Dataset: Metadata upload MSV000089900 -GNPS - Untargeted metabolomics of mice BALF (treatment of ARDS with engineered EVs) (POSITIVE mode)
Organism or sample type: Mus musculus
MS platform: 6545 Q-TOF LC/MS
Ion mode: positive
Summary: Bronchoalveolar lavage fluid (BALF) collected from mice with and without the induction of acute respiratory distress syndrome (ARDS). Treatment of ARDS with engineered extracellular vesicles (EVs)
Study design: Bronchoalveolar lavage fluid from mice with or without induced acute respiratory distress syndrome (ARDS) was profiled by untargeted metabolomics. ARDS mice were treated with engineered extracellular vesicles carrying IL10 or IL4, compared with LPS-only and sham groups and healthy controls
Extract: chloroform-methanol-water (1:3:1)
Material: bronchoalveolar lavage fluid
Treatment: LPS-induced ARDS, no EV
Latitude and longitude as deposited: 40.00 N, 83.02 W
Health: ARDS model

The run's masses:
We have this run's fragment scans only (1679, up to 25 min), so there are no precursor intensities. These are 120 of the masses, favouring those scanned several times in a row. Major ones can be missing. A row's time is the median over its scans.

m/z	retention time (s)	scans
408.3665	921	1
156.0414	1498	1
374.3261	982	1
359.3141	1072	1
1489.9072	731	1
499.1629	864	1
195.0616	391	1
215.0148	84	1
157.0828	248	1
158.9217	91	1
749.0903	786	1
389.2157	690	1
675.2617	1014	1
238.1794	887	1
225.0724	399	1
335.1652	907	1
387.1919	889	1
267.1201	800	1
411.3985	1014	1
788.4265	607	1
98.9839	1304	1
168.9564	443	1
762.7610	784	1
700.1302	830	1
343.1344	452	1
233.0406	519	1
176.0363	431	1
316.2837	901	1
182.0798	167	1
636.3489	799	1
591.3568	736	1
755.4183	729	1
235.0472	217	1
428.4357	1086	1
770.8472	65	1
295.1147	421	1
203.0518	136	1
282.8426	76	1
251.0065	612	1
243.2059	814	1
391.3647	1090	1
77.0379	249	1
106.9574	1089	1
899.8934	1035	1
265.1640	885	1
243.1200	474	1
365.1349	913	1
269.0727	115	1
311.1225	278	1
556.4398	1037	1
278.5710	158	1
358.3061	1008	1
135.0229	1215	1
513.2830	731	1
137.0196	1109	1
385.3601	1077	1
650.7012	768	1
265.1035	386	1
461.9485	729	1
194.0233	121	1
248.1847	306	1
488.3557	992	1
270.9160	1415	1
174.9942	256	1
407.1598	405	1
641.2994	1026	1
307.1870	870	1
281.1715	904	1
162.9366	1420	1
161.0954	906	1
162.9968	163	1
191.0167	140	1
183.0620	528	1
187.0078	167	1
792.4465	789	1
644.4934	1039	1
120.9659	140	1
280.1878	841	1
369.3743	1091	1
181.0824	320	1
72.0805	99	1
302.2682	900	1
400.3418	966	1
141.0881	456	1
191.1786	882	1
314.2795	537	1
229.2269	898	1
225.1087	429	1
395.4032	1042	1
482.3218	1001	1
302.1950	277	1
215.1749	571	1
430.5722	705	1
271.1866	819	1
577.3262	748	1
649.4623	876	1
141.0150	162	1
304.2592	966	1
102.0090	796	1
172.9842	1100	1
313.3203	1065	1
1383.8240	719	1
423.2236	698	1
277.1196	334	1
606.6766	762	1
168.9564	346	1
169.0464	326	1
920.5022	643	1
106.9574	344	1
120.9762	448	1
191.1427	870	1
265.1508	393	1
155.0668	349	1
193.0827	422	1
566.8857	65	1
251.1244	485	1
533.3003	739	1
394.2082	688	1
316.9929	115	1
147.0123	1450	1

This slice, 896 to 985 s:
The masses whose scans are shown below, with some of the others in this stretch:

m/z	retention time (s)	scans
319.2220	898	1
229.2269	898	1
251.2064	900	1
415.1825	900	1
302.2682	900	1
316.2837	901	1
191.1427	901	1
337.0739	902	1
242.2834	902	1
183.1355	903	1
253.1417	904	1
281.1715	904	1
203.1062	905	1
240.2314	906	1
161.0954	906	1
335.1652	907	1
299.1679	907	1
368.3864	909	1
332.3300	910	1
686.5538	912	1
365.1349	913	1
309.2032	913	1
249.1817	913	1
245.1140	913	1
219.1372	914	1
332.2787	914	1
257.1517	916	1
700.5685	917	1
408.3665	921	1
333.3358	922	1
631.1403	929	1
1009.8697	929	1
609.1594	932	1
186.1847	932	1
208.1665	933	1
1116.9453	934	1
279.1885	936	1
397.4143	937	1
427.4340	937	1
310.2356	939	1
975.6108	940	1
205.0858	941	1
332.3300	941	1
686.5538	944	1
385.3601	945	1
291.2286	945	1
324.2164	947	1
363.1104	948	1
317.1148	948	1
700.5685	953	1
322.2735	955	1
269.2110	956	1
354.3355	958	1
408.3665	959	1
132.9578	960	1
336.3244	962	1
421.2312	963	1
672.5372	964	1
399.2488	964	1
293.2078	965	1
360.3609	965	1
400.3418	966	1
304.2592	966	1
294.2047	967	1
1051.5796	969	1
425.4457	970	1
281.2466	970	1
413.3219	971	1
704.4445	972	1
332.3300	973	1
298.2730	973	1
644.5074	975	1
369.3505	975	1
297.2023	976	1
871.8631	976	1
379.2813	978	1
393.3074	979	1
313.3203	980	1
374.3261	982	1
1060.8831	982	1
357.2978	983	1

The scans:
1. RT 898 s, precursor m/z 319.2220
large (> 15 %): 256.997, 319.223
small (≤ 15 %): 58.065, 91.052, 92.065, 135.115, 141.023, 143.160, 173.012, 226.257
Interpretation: Ion formula probably C18H32NaO3+. This ion alone may not settle the call.

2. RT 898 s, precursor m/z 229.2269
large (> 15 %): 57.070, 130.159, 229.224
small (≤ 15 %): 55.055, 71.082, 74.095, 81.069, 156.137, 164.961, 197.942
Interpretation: Likely formula C13H28N2O ([M+H]+, ion C13H29N2O+). Confidence 0.98.
Possible structures for C13H28N2O [M+H]+ (probability):
- 1,1,3-tributylurea, CCCCNC(=O)N(CCCC)CCCC 28%
- something else 72%
Fragment ions:
- 57.070 C4H9+ (C9H20N2O lost)
- 130.159 C8H20N+ (C5H9NO lost)
- 156.137 C9H18NO+ (C4H11N lost)
- 229.224 C13H29N2O+ (precursor)

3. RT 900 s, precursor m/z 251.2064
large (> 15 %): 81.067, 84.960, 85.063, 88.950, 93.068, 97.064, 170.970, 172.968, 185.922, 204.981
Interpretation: Not annotated.

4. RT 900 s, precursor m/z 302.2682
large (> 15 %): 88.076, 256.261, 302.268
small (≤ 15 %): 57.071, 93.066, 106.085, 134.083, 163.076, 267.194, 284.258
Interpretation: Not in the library, but it fragments like a known compound (CCCCCCCCCCCCNC(CO)C(=O)O) offset by +28.0313 = +C2H4. Ion C17H36NO3+, neutral C17H35NO3. The scaffold is a hypothesis.
Fragment ions:
- 57.071 C4H9+
- 88.076 C4H10NO+
- 256.261 C16H34NO+ (CH2O2 lost)
- 284.258 C17H34NO2+ (H2O lost)
- 302.268 C17H36NO3+ (precursor)

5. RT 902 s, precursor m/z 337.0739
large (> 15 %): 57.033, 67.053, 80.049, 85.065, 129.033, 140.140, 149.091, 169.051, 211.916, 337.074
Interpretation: Unknown.

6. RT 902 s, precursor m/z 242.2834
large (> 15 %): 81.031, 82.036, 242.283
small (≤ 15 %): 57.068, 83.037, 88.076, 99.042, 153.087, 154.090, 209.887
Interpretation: Ion formula probably C16H36N+. A better scan would help confirm this.

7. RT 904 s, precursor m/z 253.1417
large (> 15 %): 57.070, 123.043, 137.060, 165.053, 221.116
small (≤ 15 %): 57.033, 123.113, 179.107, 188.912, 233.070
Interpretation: Likely formula C14H20O4 ([M+H]+, ion C14H21O4+). Confidence 0.92.
Fragment ions:
- 57.033 C3H5O+ (C11H16O3 lost)
- 57.070 C4H9+ (C10H12O4 lost)
- 123.043 C7H7O2+ (C7H14O2 lost)
- 137.060 C8H9O2+ (C6H12O2 lost)
- 165.053 C9H9O3+ (C5H12O lost)
- 179.107 C11H15O2+ (C3H6O2 lost)
- 221.116 C13H17O3+ (CH4O lost)

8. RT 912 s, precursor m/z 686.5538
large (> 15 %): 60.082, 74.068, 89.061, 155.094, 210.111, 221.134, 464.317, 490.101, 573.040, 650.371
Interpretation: Tentative formulas, best first: C46H72NO3+, score 0.16; C39H76NO8+, score 0.14.

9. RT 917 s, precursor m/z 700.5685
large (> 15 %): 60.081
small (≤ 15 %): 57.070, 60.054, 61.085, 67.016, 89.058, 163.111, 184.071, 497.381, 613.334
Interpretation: Not annotated.

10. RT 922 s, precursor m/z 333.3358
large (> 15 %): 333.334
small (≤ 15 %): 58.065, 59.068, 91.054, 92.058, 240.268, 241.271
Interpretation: Ion formula probably C23H42N+. What was isolated is the M+1 isotope of that ion. Confidence 0.82.

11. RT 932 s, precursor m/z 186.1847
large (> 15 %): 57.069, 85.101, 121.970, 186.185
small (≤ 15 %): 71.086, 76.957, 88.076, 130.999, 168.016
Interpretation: Likely formula C11H23NO ([M+H]+, ion C11H24NO+). Confidence 0.97.
Possible structures for C11H23NO [M+H]+ (probability):
- N-decylformamide, CCCCCCCCCCNC=O 9%
- N-decan-2-ylformamide, CCCCCCCCC(C)NC=O 4%
- something else 87%
Fragment ions:
- 57.069 C4H9+ (C7H15NO lost)
- 71.086 C5H11+ (C6H13NO lost)
- 85.101 C6H13+ (C5H11NO lost)
- 88.076 C4H10NO+ (C7H14 lost)
- 186.185 C11H24NO+ (precursor)

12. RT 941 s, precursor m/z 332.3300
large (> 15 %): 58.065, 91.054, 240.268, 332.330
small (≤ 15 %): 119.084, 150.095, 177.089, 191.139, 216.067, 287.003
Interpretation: [M]+ of C23H42N: Benzyl-dimethyl-tetradecylammonium, CCCCCCCCCCCCCC[N+](C)(C)Cc1ccccc1, or an isomer much like it. Confidence 0.92. Class: Benzene and substituted derivatives.
Fragment ions:
- 58.065 C3H8N+
- 91.054 C7H7+
- 119.084 C9H11+
- 240.268 C16H34N+ (C7H8 lost)
- 332.330 C23H42N+ (precursor)

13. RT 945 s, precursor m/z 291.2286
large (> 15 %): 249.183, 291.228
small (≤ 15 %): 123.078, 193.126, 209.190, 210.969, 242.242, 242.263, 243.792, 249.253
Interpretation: Composition C17H32NaO2+; not identified further. This ion alone may not settle the call. Confidence 0.92.
Fragment ions:
- 209.190 C14H25O+ (C3H7NaO lost)
- 249.183 C14H26NaO2+ (C3H6 lost)
- 291.228 C17H32NaO2+ (precursor)

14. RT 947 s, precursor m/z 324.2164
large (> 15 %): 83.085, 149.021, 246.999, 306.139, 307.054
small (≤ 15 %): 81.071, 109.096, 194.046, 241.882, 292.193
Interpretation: Ion formula probably C18H30NO4+. A better scan would help confirm this. Much of the strong signal is not assigned to this ion.

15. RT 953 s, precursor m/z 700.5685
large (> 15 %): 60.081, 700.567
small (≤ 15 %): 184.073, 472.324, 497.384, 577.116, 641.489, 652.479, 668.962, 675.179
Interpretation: Neutral losses: C3H9N to 641.489. Tentative formulas, best first: C47H74NO3+, score 0.13.

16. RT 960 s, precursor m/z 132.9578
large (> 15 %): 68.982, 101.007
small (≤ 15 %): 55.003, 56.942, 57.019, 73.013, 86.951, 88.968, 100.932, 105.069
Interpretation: Reads as inorganic or metal-containing ion. Confidence 0.80.

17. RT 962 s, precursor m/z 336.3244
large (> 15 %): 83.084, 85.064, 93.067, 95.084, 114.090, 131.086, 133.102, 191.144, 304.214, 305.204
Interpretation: Tentative formulas, best first: C22H42NO+, score 0.23.

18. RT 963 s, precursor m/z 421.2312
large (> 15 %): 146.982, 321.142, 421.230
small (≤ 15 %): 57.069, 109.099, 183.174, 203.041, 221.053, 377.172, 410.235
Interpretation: Likely formula C18H39O7P ([M+Na]+, ion C18H39NaO7P+). Confidence 0.97.
Possible structures for C18H39O7P [M+Na]+ (probability):
- Tri(butoxyethyl)phosphate, CCCCOCCOP(=O)(OCCOCCCC)OCCOCCCC 17%
- something else 83%
Fragment ions:
- 57.069 C4H9+
- 146.982 C2H5NaO4P+
- 321.142 C12H27NaO6P+ (C6H12O lost)
- 421.230 C18H39NaO7P+ (precursor)

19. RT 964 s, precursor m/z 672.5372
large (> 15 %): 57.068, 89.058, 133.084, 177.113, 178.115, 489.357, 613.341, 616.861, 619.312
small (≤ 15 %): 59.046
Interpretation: Not annotated.

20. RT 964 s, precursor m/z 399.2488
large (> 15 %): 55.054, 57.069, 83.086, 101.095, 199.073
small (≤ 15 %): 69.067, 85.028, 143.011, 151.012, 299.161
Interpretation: Appears at about the same time as scan 18, and the two masses fit one molecule, C18H39O7P, as [M+Na]+ there and [M+H]+ here. [M+H]+ of C18H39O7P: Tri(butoxyethyl)phosphate, CCCCOCCOP(=O)(OCCOCCCC)OCCOCCCC. Confidence 0.94.
Possible structures for C18H39O7P [M+H]+ (probability):
- Tri(butoxyethyl)phosphate, CCCCOCCOP(=O)(OCCOCCCC)OCCOCCCC 94%
- something else 6%
Fragment ions:
- 55.054 C4H7+
- 57.069 C4H9+ from *CCCC
- 83.086 C6H11+
- 85.028 C4H5O2+
- 101.095 C6H13O+ from *CCOCCCC
- 299.161 C12H28O6P+ from *OP(=O)(OCCOCCCC)OCCOCCCC

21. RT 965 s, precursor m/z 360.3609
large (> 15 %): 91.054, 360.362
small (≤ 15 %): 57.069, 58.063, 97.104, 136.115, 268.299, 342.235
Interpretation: [M]+ of C25H46N: Cetalkonium, CCCCCCCCCCCCCCCC[N+](C)(C)Cc1ccccc1, or an isomer much like it. Confidence 0.96.
Fragment ions:
- 57.069 C4H9+
- 58.063 C3H8N+
- 91.054 C7H7+
- 268.299 C18H38N+ (C7H8 lost)
- 360.362 C25H46N+ (precursor)

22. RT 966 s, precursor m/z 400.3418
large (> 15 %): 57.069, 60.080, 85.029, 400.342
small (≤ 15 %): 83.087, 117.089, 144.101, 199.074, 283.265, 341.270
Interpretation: Level 3: CAR 16:0 | C23H45NO4 | [M+H]+.
Fragment ions:
- 57.069 C4H9+
- 60.080 C3H10N+
- 83.087 C6H11+
- 85.029 C4H5O2+
- 144.101 C7H14NO2+
- 283.265 C18H35O2+ (C5H11NO2 lost)
- 341.270 C20H37O4+ (C3H9N lost)
- 400.342 C23H46NO4+ (precursor)

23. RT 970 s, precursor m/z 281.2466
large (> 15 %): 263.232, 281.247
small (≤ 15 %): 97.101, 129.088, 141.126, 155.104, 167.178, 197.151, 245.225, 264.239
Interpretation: Likely formula C18H32O2 ([M+H]+, ion C18H33O2+). Confidence 0.82.
Fragment ions:
- 97.101 C7H13+ (C11H20O2 lost)
- 141.126 C9H17O+ (C9H16O lost)
- 155.104 C9H15O2+ (C9H18 lost)
- 167.178 C12H23+ (C6H10O2 lost)
- 197.151 C12H21O2+ (C6H12 lost)
- 245.225 C18H29+ (2 H2O lost)
- 281.247 C18H33O2+ (precursor)

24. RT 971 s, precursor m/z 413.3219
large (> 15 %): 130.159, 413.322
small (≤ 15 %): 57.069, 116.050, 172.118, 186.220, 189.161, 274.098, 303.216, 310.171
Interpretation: Unknown.

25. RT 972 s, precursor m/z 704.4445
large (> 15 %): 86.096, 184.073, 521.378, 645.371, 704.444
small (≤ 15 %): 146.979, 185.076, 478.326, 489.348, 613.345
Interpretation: Likely formula C36H66NO10P ([M+H]+, ion C36H67NO10P+). Confidence 0.78.
Fragment ions:
- 86.096 C5H12N+
- 184.073 C5H15NO4P+
- 645.371 C33H58O10P+ (C3H9N lost)
- 704.444 C36H67NO10P+ (precursor)

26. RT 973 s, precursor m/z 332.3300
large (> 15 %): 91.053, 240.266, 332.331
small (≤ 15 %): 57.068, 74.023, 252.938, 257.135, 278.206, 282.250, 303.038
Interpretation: [M]+ of C23H42N; a weak lead is Benzyl-dimethyl-tetradecylammonium, CCCCCCCCCCCCCC[N+](C)(C)Cc1ccccc1 or something close to it. Confidence 0.56.
Fragment ions:
- 57.068 C4H9+
- 91.053 C7H7+
- 240.266 C16H34N+ (C7H8 lost)
- 332.331 C23H42N+ (precursor)

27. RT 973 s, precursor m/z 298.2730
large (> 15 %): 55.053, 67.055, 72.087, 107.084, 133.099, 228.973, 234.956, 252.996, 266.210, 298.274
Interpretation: Ion formula probably C18H36NO2+. Much of the strong signal is not assigned to this ion.

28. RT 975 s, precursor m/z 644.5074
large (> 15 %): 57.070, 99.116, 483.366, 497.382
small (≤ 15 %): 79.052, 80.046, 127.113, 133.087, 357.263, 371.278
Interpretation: Likely formula C36H66O8 ([M+NH4]+, ion C36H70NO8+). Confidence 0.96.
Possible structures for C36H66O8 [M+NH4]+ (probability):
- 2,3,4-tris(2-ethylhexanoyloxy)butyl 2-ethylhexanoate, CCCCC(CC)C(=O)OCC(OC(=O)C(CC)CCCC)C(COC(=O)C(CC)CCCC)OC(=O)C(CC)CCCC 19%
- CCCCC(CC)C(=O)OCC(COC(=O)C(CC)CCC)(COC(=O)C(CC)CCCC)COC(=O)C(CC)CCCC (in silico) 16%
- something else 65%
Fragment ions:
- 57.070 C4H9+
- 99.116 C7H15+
- 127.113 C8H15O+
- 357.263 C20H37O5+
- 371.278 C21H39O5+
- 483.366 C28H51O6+ (C8H19NO2 lost)
- 497.382 C29H53O6+ (C7H17NO2 lost)

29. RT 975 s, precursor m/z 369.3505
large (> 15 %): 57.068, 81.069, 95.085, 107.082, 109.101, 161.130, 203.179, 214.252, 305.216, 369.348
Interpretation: Ion formula probably C27H45+.

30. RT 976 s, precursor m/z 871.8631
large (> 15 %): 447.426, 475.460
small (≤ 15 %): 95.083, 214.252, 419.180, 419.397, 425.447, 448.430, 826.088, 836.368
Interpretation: Ion formula probably C54H112N4NaO2+. This ion alone may not settle the call. Confidence 0.59.
Fragment ions:
- 214.252 C14H32N+
- 425.447 C27H57N2O+

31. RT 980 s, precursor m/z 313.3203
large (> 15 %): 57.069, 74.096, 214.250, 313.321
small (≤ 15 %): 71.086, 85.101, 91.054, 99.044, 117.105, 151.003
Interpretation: Likely formula C19H40N2O ([M+H]+, ion C19H41N2O+). Confidence 0.96.
Fragment ions:
- 57.069 C4H9+
- 71.086 C5H11+
- 74.096 C4H12N+
- 85.101 C6H13+
- 91.054 C7H7+
- 214.250 C14H32N+ (C5H9NO lost)
- 313.321 C19H41N2O+ (precursor)

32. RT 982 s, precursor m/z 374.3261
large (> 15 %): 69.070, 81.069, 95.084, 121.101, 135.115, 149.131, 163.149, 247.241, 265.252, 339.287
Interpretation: Level 3: C21H40O4 | [M+NH4]+ | MG 18:1 or isomer.
Fragment ions:
- 81.069 C6H9+
- 95.084 C7H11+
- 121.101 C9H13+
- 135.115 C10H15+
- 149.131 C11H17+
- 163.149 C12H19+
- 247.241 C18H31+
- 265.252 C18H33O+
- 339.287 C21H39O3+ (H2O + NH3 lost)

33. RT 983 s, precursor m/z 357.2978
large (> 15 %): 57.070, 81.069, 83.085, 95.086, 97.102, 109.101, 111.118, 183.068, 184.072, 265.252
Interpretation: Elutes with scan 32, and together they fit one molecule, C21H40O4, as [M+NH4]+ there and [M+H]+ here. That would make the ion C21H41O4+.
Fragment ions:
- 57.070 C4H9+
- 81.069 C6H9+
- 83.085 C6H11+
- 95.086 C7H11+
- 97.102 C7H13+
- 109.101 C8H13+
- 111.118 C8H15+
- 265.252 C18H33O+ (C3H8O3 lost)

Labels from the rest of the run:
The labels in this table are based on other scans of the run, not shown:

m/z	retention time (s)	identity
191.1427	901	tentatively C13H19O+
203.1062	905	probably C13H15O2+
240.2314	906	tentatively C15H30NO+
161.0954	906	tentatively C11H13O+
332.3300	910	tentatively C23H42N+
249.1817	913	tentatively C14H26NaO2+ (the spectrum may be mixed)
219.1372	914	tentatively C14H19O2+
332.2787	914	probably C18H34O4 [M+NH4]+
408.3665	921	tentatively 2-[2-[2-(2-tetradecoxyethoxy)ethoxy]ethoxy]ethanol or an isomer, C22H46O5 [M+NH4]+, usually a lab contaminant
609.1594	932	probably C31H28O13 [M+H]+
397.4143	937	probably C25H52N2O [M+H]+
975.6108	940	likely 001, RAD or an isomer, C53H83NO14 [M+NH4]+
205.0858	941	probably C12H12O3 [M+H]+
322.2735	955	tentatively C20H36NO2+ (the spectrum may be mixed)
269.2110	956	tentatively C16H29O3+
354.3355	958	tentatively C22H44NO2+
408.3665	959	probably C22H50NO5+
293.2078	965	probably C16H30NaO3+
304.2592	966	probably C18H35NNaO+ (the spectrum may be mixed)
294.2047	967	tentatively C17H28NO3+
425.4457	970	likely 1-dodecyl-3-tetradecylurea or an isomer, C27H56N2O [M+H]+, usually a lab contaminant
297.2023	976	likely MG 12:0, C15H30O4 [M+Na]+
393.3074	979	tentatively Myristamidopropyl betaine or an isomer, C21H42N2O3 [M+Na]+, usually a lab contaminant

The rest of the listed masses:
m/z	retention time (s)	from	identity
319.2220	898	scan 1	tentatively C18H32NaO3+
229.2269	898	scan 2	probably C13H28N2O [M+H]+
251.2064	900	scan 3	not assigned
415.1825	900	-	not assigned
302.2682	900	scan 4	C17H36NO3+
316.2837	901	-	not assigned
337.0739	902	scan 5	not assigned
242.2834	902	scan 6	tentatively C16H36N+
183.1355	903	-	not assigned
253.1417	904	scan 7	probably C14H20O4 [M+H]+
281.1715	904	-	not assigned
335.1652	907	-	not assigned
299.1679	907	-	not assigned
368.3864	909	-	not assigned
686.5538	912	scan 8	not assigned
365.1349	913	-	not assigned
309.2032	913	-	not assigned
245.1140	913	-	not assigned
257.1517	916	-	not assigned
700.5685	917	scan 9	not assigned
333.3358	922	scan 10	perhaps an isotope peak of C23H42N+
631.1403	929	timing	probably [M+Na]+ of the molecule that gives 609.1594 (C31H28O13)
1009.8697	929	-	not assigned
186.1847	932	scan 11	probably C11H23NO [M+H]+
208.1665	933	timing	probably [M+Na]+ of the molecule that gives 186.1847 (C11H23NO)
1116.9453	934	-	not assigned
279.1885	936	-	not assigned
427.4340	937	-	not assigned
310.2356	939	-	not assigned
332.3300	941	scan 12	Benzyl-dimethyl-tetradecylammonium or an isomer, C23H42N [M]+, usually a lab contaminant
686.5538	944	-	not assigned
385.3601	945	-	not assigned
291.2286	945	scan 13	probably C17H32NaO2+
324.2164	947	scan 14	tentatively C18H30NO4+ (the spectrum may be mixed)
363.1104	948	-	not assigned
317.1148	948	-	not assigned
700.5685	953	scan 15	not assigned
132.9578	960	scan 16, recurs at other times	probably an inorganic or metal-containing ion (perhaps background, or a peak's tail)
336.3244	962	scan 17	not assigned
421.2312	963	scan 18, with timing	probably [M+Na]+ of the molecule that gives 399.2488 (Tri(butoxyethyl)phosphate), usually a lab contaminant
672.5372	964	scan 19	not assigned
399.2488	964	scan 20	Tri(butoxyethyl)phosphate, C18H39O7P [M+H]+, usually a lab contaminant
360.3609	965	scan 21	Cetalkonium or an isomer, C25H46N [M]+, usually a lab contaminant
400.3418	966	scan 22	CAR 16:0, C23H45NO4 [M+H]+
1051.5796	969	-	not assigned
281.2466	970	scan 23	probably C18H32O2 [M+H]+
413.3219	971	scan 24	not assigned
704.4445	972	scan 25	probably C36H66NO10P [M+H]+
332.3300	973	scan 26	tentatively Benzyl-dimethyl-tetradecylammonium or an isomer, C23H42N [M]+, usually a lab contaminant
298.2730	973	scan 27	tentatively C18H36NO2+ (the spectrum may be mixed)
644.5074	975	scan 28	probably C36H66O8 [M+NH4]+
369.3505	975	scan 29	tentatively C27H45+
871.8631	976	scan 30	tentatively C54H112N4NaO2+
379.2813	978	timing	probably [M+Na]+ of the molecule that gives 374.3261 (tentatively MG 18:1 or an isomer)
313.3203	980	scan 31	probably C19H40N2O [M+H]+
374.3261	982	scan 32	tentatively MG 18:1 or an isomer, C21H40O4 [M+NH4]+
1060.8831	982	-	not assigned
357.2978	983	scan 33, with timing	probably [M+H]+ of the molecule that gives 374.3261 (tentatively MG 18:1 or an isomer)

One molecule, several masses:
- At 932 s, 2 masses probably come from one molecule, C31H28O13: 609.1594 [M+H]+ and 631.1403 [M+Na]+.
- At 932 s, 2 masses probably come from one molecule, C11H23NO: 186.1847 [M+H]+ and 208.1665 [M+Na]+.
- At 964 s, 2 masses probably come from one molecule, Tri(butoxyethyl)phosphate (C18H39O7P), usually a lab contaminant: 399.2488 [M+H]+ and 421.2312 [M+Na]+.
- At 982 s, 3 masses probably come from one molecule, tentatively MG 18:1 or an isomer (C21H40O4): 374.3261 [M+NH4]+, 357.2978 [M+H]+ and 379.2813 [M+Na]+.